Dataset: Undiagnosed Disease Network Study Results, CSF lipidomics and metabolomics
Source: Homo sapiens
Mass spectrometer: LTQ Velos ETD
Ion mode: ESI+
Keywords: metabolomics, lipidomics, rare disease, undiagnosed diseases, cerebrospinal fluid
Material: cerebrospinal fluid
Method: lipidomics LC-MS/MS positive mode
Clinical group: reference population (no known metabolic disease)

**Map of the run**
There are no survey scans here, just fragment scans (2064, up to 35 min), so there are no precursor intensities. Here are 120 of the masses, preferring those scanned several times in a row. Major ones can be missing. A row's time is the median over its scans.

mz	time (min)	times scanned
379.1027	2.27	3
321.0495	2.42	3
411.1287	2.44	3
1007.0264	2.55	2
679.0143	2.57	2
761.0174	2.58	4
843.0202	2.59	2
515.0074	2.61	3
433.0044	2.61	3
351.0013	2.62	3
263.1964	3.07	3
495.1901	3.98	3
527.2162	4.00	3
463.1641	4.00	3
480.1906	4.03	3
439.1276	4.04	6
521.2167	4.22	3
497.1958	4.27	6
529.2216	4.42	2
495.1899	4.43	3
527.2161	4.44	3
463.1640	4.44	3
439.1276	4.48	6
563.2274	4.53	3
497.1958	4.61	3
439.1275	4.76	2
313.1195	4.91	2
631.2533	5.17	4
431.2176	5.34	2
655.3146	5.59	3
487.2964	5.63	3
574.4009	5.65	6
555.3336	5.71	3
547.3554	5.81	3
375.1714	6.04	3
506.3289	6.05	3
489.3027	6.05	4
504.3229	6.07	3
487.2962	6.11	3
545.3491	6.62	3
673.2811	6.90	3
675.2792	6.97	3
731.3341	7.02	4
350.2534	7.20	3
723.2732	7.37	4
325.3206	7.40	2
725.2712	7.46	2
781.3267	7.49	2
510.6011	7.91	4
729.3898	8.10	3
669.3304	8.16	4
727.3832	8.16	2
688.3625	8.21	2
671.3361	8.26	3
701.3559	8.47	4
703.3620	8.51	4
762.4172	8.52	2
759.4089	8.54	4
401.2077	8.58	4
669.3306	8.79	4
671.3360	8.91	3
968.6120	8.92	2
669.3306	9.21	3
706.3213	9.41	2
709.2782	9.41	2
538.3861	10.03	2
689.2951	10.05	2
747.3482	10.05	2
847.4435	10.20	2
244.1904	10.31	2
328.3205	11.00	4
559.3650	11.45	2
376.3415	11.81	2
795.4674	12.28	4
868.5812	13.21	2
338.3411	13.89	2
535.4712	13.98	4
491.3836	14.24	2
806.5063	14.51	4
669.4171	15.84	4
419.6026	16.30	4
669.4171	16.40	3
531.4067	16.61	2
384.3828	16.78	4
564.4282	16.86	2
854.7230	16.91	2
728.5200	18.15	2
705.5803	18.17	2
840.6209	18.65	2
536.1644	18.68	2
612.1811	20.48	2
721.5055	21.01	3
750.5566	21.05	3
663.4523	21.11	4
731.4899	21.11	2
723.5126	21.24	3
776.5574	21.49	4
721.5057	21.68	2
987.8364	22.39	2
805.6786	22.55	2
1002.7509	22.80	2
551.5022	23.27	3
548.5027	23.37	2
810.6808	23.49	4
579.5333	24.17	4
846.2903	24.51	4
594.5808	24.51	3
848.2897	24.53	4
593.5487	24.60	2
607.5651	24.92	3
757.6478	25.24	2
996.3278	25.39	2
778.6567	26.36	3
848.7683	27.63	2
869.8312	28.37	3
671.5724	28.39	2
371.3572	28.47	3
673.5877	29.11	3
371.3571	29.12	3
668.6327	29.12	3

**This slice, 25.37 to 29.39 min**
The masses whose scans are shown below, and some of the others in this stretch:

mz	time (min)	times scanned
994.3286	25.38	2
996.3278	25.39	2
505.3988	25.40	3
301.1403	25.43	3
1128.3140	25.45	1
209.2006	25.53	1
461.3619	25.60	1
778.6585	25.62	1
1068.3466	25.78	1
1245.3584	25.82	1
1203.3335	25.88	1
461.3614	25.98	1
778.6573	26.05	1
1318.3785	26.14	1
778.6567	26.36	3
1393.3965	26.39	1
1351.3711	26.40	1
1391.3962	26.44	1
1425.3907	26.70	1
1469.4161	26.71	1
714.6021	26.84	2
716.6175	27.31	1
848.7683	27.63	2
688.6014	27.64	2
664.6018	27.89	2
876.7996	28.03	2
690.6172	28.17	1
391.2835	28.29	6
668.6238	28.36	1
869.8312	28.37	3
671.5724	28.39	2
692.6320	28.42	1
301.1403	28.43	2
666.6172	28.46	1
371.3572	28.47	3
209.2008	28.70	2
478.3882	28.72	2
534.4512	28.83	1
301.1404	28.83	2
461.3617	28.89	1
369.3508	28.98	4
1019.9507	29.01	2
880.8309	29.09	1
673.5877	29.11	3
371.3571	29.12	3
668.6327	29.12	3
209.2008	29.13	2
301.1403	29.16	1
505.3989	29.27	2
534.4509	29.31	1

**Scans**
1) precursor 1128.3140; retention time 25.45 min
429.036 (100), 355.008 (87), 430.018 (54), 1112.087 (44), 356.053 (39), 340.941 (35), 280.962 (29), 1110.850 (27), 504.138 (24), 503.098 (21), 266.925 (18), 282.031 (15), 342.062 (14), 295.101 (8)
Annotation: Reads as siloxane background ion. This scan alone may not settle the call. Confidence 0.93.

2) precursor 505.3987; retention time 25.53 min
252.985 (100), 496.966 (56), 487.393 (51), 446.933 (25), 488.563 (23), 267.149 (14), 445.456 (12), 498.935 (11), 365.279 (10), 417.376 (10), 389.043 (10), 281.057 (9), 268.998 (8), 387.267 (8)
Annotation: Ion formula probably C30H53N2O4+. This scan alone may not settle the call.

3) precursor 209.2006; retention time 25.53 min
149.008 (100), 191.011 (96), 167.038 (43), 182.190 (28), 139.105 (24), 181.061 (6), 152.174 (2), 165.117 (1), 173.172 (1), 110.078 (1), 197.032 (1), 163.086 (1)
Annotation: Composition C13H25N2+; not identified further. This scan alone may not settle the call. Much of the strong signal is not assigned to this ion.

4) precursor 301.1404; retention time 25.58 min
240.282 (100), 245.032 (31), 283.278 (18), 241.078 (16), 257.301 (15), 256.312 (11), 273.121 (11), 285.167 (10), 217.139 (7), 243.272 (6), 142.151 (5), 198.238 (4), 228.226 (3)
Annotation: Composition C16H22NaO4+; not identified further. This ion alone may not settle the call.

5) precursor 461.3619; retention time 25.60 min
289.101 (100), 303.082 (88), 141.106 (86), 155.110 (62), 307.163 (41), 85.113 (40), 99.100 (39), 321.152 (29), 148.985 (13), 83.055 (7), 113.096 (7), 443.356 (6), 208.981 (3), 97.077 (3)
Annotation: Composition C29H49O4+; not identified further. This scan alone may not settle the call. Much of the strong signal is not assigned to this ion.

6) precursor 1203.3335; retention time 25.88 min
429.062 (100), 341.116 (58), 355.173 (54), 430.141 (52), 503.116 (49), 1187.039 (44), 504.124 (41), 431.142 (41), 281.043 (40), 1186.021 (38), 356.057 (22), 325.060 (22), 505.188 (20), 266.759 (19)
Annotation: Reads as siloxane background ion. This scan alone may not settle the call. Confidence 0.93.

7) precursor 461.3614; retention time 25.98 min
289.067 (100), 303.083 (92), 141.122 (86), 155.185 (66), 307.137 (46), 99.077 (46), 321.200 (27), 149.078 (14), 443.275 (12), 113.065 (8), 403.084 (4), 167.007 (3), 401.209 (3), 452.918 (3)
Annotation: Ion formula probably C29H49O4+. This scan alone may not settle the call. Much of the strong signal is not assigned to this ion.

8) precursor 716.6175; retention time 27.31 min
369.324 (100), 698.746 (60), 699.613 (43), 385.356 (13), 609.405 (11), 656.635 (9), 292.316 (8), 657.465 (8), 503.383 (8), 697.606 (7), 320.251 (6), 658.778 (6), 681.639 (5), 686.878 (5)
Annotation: Ion formula probably C45H82NO5+. Confidence 0.59.
Peak formulas, by exact mass:
  699.613 C45H81NO4+•

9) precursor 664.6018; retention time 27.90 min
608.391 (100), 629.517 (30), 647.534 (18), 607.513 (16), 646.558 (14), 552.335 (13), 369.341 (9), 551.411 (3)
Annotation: Composition C45H78NO2+; not identified further. This ion alone may not settle the call. Much of the strong signal is not assigned to this ion.

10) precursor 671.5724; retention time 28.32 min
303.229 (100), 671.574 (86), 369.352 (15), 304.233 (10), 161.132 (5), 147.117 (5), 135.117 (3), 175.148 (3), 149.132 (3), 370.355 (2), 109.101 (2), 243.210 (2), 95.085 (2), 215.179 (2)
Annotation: C45H76O2, [M+Na]+: CE 18:2 or an isomer (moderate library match).
Peak formulas, by exact mass:
  161.132 C12H17+
  303.229 C18H32NaO2+
  369.352 C27H45+
  671.574 C45H76NaO2+ (precursor)

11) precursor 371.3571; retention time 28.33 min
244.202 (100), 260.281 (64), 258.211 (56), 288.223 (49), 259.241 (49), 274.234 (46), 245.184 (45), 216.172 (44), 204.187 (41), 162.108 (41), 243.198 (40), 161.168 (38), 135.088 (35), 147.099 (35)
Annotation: Ion formula probably C27H45+. What was isolated is the M+2 isotope of that ion.

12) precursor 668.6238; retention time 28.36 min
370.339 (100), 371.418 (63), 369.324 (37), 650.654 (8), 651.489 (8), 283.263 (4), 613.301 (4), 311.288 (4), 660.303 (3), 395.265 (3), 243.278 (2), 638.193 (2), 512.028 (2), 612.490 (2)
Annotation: Ion formula probably C45H80NO2+. What was isolated is the M+2 isotope of that ion.

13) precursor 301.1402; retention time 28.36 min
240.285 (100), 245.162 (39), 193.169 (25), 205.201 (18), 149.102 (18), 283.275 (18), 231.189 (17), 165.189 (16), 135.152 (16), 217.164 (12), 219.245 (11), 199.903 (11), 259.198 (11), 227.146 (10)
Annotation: Composition C16H22NaO4+; not identified further. This ion alone may not settle the call.

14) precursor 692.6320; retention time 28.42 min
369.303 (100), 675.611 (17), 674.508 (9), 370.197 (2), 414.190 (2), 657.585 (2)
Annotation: Ion formula probably C47H82NO2+. Confidence 0.63.
Peak formulas, by exact mass:
  369.303 C25H39NO+•

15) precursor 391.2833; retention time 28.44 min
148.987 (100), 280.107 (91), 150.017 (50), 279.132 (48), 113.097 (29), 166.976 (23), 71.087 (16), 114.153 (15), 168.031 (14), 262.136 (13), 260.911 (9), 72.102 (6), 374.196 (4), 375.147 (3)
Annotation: Ion formula probably C24H39O4+. Much of the strong signal is not assigned to this ion.

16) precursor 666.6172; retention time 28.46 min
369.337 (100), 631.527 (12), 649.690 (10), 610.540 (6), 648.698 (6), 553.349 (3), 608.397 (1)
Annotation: Appears at about the same time as scan 10, and the two masses fit one molecule, C45H76O2, as [M+Na]+ there and [M+NH4]+ here. The ion is then C45H80NO2+.

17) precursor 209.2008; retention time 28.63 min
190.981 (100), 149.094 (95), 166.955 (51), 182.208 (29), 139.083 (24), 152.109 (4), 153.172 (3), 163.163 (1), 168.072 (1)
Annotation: Composition C13H25N2+; not identified further. This scan alone may not settle the call. Much of the strong signal is not assigned to this ion.

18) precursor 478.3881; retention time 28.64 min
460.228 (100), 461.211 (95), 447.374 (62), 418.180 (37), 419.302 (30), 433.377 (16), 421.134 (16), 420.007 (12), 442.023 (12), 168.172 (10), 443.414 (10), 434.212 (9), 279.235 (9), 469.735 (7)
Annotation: Ion formula probably C29H52NO4+. Much of the strong signal is not assigned to this ion.

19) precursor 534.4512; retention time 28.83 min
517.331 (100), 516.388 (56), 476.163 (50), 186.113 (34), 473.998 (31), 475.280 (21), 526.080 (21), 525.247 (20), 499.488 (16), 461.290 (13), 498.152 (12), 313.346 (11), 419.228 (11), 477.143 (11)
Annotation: Ion formula probably C33H60NO4+. This scan alone may not settle the call. Much of the strong signal is not assigned to this ion.

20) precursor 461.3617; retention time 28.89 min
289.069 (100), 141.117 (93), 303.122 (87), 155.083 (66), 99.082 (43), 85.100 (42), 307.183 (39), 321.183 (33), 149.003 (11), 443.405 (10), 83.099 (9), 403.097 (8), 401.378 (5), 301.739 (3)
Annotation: Ion formula probably C29H49O4+. This ion alone may not settle the call. Much of the strong signal is not assigned to this ion.

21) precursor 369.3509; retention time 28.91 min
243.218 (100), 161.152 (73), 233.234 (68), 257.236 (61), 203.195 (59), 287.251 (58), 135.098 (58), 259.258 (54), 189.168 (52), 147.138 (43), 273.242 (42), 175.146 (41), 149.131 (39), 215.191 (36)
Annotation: Ion formula probably C27H45+. This scan alone may not settle the call. Much of the strong signal is not assigned to this ion.

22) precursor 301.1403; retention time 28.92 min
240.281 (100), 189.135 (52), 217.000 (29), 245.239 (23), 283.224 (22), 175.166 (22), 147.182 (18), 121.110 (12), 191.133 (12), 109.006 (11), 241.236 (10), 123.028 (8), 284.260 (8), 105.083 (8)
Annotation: Composition C16H22NaO4+; not identified further. This ion alone may not settle the call.

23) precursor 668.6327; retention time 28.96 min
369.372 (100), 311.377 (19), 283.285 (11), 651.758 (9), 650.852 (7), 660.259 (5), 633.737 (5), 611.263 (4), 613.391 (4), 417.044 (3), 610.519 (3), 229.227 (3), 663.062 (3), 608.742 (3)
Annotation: Ion formula probably C45H82NO2+. Confidence 0.60.
Peak formulas, by exact mass:
  369.372 C24H49O2+

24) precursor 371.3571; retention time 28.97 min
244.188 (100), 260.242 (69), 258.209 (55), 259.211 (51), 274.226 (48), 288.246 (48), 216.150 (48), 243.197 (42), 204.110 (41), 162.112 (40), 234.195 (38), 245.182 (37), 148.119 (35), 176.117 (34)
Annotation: Ion formula probably C27H45+. What was isolated is the M+2 isotope of that ion.

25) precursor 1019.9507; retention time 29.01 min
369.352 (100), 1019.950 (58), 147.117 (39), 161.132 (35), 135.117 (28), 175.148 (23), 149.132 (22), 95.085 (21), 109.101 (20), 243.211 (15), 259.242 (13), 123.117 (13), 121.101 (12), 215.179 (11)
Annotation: Low-mass fragments fit 161.132 C12H17+, 149.132 C11H17+, 147.117 C11H15+, 135.117 C10H15+, 123.117 C9H15+, 121.101 C9H13+, 109.101 C8H13+, 95.085 C7H11+.

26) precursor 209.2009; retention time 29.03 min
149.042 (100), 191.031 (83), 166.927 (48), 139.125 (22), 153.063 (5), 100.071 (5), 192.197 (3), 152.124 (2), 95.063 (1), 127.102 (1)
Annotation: Composition C13H25N2+; not identified further. This scan alone may not settle the call. Much of the strong signal is not assigned to this ion.

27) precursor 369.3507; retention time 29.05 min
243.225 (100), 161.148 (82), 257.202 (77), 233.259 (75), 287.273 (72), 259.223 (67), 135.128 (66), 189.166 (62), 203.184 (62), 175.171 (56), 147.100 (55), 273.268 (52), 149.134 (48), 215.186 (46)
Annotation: Ion formula probably C27H45+. This scan alone may not settle the call. Much of the strong signal is not assigned to this ion.

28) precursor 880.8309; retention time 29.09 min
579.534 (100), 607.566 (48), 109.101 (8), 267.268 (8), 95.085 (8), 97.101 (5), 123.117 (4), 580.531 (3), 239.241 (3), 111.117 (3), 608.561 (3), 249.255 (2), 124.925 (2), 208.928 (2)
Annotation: Level 3: TG 52:0 | C55H106O6 | [M+NH4]+.
Peak formulas, by exact mass:
  95.085 C7H11+
  97.101 C7H13+
  109.101 C8H13+
  267.268 C18H35O+
  579.534 C37H71O4+
  607.566 C39H75O4+

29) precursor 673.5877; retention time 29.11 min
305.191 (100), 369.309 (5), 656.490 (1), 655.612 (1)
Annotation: Composition C45H78NaO2+; not identified further. This scan alone may not settle the call.

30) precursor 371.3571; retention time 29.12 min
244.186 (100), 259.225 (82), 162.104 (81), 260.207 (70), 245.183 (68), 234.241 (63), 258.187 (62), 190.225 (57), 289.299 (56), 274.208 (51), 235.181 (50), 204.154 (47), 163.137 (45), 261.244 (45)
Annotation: Unassigned.

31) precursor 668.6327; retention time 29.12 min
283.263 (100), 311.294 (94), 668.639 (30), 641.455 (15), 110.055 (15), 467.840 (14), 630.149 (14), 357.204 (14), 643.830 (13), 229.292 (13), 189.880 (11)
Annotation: Tentatively the lipid CE 18:1 (C45H78O2, [M+NH4]+). Confidence 0.52.
Peak formulas, by exact mass:
  283.263 C18H35O2+
  311.294 C20H39O2+
  668.639 C45H82NO2+ (precursor)

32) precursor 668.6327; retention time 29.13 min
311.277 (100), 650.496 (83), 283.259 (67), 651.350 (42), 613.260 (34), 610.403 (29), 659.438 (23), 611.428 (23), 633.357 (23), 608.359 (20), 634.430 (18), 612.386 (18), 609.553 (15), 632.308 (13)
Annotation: Ion formula probably C45H82NO2+. This scan alone may not settle the call.

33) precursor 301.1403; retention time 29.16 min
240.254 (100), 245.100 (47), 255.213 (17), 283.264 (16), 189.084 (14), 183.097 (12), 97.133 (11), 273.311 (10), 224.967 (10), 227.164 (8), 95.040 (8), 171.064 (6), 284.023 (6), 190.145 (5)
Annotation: Composition C16H22NaO4+; not identified further. This ion alone may not settle the call.

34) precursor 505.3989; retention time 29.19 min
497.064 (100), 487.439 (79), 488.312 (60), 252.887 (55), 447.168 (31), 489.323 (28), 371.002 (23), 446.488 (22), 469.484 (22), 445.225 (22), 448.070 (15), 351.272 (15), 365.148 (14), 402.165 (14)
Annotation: Ion formula probably C30H53N2O4+. This scan alone may not settle the call. Much of the strong signal is not assigned to this ion.

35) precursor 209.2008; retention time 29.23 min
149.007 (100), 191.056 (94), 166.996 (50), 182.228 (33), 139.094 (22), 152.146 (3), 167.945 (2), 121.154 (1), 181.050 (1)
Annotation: Composition C13H25N2+; not identified further. This scan alone may not settle the call. Much of the strong signal is not assigned to this ion.

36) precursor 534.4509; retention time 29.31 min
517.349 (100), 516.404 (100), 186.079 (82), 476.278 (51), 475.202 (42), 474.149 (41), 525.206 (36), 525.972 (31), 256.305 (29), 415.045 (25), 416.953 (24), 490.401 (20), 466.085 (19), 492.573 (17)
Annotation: Ion formula probably C33H60NO4+. This scan alone may not settle the call. Much of the strong signal is not assigned to this ion.

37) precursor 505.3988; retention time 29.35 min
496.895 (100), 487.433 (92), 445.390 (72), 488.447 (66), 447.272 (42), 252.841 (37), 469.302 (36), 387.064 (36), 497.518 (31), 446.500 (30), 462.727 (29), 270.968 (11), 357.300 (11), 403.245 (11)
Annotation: Ion formula probably C30H53N2O4+. This scan alone may not settle the call. Much of the strong signal is not assigned to this ion.

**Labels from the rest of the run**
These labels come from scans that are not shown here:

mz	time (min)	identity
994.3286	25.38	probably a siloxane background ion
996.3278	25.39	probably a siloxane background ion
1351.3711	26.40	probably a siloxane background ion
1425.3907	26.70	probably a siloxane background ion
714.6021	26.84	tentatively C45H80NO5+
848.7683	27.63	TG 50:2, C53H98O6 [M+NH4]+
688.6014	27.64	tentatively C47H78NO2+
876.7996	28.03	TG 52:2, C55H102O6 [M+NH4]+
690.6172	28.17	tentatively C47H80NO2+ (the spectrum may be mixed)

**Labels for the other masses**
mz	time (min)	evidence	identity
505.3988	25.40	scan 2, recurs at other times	tentatively C30H53N2O4+ (perhaps background, or a peak's tail)
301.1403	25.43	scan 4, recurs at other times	probably C16H22NaO4+ (perhaps background, or a peak's tail)
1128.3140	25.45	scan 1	probably a siloxane background ion
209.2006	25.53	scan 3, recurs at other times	probably C13H25N2+ (the spectrum may be mixed) (perhaps background, or a peak's tail)
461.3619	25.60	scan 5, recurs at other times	probably C29H49O4+ (the spectrum may be mixed) (perhaps background, or a peak's tail)
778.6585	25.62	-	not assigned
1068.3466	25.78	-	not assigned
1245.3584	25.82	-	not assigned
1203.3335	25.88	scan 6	probably a siloxane background ion
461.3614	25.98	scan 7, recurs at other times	tentatively C29H49O4+ (the spectrum may be mixed) (perhaps background, or a peak's tail)
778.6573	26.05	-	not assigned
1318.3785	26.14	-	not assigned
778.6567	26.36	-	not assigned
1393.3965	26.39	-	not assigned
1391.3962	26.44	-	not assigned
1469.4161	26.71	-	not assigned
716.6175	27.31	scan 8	tentatively C45H82NO5+
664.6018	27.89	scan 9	probably C45H78NO2+ (the spectrum may be mixed)
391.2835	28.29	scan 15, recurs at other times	tentatively C24H39O4+ (the spectrum may be mixed) (perhaps background, or a peak's tail)
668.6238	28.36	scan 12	perhaps an isotope peak of C45H80NO2+
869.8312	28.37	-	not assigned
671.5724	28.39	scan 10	tentatively CE 18:2 or an isomer, C45H76O2 [M+Na]+
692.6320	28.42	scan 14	tentatively C47H82NO2+
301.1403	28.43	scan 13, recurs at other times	probably C16H22NaO4+ (perhaps background, or a peak's tail)
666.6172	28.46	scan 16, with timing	probably [M+NH4]+ of the molecule that gives 671.5724 (tentatively CE 18:2 or an isomer)
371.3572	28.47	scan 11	perhaps an isotope peak of C27H45+
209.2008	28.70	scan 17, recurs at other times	probably C13H25N2+ (the spectrum may be mixed) (perhaps background, or a peak's tail)
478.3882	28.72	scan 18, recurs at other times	tentatively C29H52NO4+ (the spectrum may be mixed) (perhaps background, or a peak's tail)
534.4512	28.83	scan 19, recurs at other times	tentatively C33H60NO4+ (the spectrum may be mixed) (perhaps background, or a peak's tail)
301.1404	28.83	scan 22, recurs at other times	probably C16H22NaO4+ (perhaps background, or a peak's tail)
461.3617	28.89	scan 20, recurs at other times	tentatively C29H49O4+ (the spectrum may be mixed) (perhaps background, or a peak's tail)
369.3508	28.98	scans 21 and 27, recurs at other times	tentatively C27H45+ (the spectrum may be mixed) (perhaps background, or a peak's tail)
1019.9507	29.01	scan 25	not assigned
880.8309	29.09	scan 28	TG 52:0, C55H106O6 [M+NH4]+
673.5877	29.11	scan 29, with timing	probably [M+Na]+ of the molecule that gives 668.6327 (tentatively CE 18:1)
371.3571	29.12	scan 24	perhaps an isotope peak of C27H45+
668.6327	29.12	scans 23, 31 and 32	tentatively CE 18:1, C45H78O2 [M+NH4]+
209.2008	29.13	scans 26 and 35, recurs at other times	probably C13H25N2+ (the spectrum may be mixed) (perhaps background, or a peak's tail)
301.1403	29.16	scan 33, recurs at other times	probably C16H22NaO4+ (perhaps background, or a peak's tail)
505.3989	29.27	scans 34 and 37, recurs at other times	tentatively C30H53N2O4+ (the spectrum may be mixed) (perhaps background, or a peak's tail)
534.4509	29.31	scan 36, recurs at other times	tentatively C33H60NO4+ (the spectrum may be mixed) (perhaps background, or a peak's tail)

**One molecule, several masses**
- At 28.39 min, 2 masses probably come from one molecule, tentatively CE 18:2 or an isomer (C45H76O2): 671.5724 [M+Na]+ and 666.6172 [M+NH4]+.
- At 29.12 min, 2 masses probably come from one molecule, tentatively CE 18:1 (C45H78O2): 668.6327 [M+NH4]+ and 673.5877 [M+Na]+.